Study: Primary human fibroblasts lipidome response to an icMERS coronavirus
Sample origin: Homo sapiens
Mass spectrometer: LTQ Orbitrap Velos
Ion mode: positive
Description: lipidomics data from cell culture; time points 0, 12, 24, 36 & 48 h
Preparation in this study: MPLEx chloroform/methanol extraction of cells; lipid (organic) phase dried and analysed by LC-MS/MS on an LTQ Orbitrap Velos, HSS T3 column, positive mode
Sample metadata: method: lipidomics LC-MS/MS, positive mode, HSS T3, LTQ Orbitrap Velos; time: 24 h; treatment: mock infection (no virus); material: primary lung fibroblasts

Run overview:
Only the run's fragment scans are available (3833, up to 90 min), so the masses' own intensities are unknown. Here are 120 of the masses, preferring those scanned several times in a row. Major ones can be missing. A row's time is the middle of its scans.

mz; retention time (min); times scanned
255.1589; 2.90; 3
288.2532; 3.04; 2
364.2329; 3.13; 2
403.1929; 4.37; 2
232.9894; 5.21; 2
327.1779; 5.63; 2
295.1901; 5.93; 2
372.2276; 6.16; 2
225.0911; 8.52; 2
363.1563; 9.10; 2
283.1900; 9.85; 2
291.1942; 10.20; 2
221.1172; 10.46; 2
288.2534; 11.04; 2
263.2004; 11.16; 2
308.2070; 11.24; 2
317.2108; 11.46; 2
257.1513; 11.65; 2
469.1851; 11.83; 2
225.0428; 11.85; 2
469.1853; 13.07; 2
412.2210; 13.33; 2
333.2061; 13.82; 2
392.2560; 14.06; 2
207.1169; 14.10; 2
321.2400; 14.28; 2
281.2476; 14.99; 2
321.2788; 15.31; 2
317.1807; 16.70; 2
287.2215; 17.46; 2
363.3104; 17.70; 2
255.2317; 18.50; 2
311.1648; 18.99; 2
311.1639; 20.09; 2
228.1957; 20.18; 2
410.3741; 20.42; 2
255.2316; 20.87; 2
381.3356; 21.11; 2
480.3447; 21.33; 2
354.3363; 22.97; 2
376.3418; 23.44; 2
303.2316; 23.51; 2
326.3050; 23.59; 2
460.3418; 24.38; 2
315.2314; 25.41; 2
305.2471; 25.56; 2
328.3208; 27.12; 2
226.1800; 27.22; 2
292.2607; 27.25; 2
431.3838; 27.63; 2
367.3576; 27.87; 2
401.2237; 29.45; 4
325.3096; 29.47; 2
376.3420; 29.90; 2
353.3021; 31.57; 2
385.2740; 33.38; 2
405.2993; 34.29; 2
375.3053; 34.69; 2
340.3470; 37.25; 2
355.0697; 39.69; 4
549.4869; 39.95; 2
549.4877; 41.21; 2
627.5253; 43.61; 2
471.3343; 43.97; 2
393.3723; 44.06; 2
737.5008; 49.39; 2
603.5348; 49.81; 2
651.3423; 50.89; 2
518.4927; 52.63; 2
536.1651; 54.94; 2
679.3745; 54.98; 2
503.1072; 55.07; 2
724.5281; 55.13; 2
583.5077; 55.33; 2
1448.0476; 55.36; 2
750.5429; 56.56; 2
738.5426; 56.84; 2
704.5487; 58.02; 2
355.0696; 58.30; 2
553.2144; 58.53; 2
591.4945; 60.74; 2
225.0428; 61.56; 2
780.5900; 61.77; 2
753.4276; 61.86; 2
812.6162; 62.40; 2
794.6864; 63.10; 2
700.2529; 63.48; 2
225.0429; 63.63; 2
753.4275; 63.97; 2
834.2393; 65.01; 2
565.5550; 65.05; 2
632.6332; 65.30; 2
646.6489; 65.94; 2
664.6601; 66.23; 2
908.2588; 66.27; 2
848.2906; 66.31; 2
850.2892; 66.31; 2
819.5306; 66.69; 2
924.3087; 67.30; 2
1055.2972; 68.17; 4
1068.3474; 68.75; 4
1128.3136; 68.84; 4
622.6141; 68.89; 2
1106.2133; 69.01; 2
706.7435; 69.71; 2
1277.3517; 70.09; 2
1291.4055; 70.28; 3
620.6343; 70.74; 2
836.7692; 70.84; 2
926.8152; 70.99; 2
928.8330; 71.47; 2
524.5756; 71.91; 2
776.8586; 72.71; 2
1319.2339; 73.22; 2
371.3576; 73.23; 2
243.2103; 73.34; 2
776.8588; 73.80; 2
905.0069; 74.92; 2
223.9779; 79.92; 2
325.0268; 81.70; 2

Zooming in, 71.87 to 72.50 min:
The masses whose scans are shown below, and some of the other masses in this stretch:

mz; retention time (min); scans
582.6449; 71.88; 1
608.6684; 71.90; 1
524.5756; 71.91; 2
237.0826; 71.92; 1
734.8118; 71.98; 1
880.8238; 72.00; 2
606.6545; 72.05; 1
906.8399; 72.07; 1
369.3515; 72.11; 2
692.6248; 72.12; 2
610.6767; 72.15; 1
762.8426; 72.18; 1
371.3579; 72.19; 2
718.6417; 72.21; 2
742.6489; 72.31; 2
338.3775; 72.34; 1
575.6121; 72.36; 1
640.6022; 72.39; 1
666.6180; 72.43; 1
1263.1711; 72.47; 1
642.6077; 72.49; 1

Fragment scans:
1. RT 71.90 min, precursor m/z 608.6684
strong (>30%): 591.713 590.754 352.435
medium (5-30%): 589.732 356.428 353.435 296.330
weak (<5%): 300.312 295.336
Reads as inorganic or metal-containing ion. Confidence 0.80.

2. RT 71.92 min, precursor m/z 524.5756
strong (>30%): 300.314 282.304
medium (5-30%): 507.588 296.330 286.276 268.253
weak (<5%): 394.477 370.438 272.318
The ion is C35H74NO+. A better scan would help confirm this. Some main peaks are unassigned, so the spectrum may be mixed.

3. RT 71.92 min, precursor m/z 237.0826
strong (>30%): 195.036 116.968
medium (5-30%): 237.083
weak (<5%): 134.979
Reads as inorganic or metal-containing ion. Confidence 0.93.

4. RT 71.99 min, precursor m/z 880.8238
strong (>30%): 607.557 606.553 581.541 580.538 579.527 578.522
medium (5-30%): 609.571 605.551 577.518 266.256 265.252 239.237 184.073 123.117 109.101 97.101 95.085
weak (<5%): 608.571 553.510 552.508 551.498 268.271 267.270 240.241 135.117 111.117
The ion is C55H108NO6+. What was isolated is the M+2 isotope of that ion.

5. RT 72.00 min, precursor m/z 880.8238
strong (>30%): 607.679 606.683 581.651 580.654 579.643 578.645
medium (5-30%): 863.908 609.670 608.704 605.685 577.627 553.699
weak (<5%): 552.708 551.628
Best ion formula, uncertain: C55H108NO6+. What was isolated is the M+2 isotope of that ion.

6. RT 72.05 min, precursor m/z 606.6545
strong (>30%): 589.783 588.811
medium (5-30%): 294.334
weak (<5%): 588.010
Reads as inorganic or metal-containing ion. Confidence 0.80.

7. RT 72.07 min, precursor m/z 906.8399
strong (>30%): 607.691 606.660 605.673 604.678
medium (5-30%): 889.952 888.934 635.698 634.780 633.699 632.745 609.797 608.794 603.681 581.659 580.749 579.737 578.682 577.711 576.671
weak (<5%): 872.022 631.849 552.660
Best ion formula, uncertain: C57H110NO6+. What was isolated is the M+2 isotope of that ion.

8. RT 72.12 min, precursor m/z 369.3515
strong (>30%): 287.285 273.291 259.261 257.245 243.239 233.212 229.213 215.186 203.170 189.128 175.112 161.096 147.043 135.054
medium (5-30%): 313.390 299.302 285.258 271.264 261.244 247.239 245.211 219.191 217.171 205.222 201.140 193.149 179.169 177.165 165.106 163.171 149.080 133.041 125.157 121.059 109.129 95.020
The ion is C27H45+. A better scan would help confirm this. Some main peaks are unassigned, so the spectrum may be mixed.

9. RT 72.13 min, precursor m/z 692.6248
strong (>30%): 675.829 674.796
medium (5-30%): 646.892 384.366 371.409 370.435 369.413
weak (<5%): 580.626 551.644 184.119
Reads as inorganic or metal-containing ion. Confidence 0.65.

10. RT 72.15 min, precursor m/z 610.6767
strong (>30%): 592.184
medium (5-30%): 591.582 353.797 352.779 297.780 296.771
Reads as inorganic or metal-containing ion. Confidence 0.65.

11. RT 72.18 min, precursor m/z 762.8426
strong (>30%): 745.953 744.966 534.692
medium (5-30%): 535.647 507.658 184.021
Best ion formula, uncertain: C52H108NO+. A better scan would help confirm this.

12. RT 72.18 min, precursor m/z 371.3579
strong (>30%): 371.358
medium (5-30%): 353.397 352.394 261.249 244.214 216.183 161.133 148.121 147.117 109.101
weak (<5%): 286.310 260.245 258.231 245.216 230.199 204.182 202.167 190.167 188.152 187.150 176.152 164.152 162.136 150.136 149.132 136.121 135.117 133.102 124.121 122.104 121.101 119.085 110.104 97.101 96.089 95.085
Best ion formula, uncertain: C27H45+. What was isolated is the M+2 isotope of that ion.

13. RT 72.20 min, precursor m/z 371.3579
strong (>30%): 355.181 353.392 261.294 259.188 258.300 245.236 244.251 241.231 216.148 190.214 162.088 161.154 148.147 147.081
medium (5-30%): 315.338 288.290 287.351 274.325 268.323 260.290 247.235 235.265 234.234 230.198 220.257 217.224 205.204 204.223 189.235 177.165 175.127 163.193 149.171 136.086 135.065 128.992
By mass alone: 161.154 C9H21O2+, 135.065 C5H11O4+. No confident formula. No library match.

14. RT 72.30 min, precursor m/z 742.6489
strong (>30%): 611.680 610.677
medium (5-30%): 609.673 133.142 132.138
Best ion formula, uncertain: C51H84NO2+. A better scan would help confirm this. Some main peaks are unassigned, so the spectrum may be mixed.

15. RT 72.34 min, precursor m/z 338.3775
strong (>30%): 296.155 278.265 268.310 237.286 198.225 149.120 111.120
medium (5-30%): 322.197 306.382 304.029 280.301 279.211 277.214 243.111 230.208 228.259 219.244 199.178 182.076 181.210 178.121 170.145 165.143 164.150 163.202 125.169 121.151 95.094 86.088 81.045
Best ion formula, uncertain: C23H48N+. A better scan would help confirm this. Some main peaks are unassigned, so the spectrum may be mixed.

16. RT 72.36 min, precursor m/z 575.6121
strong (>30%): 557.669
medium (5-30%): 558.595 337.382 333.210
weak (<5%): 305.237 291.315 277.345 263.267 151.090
The ion is C40H79O+. A better scan would help confirm this. Some main peaks are unassigned, so the spectrum may be mixed.

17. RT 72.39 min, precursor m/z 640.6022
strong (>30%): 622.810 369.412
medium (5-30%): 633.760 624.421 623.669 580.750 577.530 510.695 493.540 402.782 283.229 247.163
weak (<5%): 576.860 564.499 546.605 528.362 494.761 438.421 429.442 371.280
Best ion formula, uncertain: C43H78NO2+. A better scan would help confirm this.

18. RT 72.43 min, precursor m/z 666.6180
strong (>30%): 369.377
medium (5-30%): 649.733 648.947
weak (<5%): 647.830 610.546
Best ion formula, uncertain: C45H80NO2+. A better scan would help confirm this. Some main peaks are unassigned, so the spectrum may be mixed.

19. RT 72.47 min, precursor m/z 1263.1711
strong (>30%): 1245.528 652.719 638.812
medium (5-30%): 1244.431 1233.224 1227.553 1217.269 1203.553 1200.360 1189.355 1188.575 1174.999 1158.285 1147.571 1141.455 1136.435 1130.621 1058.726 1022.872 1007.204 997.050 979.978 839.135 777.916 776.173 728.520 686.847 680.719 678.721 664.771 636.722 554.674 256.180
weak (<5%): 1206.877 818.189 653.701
Best ion formula, uncertain: C86H152NO4+. This ion alone may not settle the call. Some main peaks are unassigned, so the spectrum may be mixed.

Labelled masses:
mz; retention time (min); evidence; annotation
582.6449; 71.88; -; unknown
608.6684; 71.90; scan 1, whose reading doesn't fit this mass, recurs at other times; unknown (perhaps background, or a peak's tail)
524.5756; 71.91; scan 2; probably C35H74NO+ (the spectrum may be mixed)
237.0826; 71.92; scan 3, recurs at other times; probably an inorganic or metal-containing ion (perhaps background, or a peak's tail)
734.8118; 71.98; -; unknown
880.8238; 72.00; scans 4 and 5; perhaps an isotope peak of C55H108NO6+
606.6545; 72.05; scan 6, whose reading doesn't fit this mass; unknown
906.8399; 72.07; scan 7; perhaps an isotope peak of C57H110NO6+
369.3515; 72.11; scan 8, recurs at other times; probably C27H45+ (the spectrum may be mixed) (perhaps background, or a peak's tail)
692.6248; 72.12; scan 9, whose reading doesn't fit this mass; unknown
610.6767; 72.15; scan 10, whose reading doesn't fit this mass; unknown
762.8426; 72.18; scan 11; tentatively C52H108NO+
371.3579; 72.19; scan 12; perhaps an isotope peak of C27H45+
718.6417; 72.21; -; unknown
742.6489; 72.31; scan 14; tentatively C51H84NO2+ (the spectrum may be mixed)
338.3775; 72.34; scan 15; tentatively C23H48N+ (the spectrum may be mixed)
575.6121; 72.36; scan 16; probably C40H79O+ (the spectrum may be mixed)
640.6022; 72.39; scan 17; tentatively C43H78NO2+
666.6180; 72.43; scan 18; tentatively C45H80NO2+ (the spectrum may be mixed)
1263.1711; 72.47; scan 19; tentatively C86H152NO4+ (the spectrum may be mixed)
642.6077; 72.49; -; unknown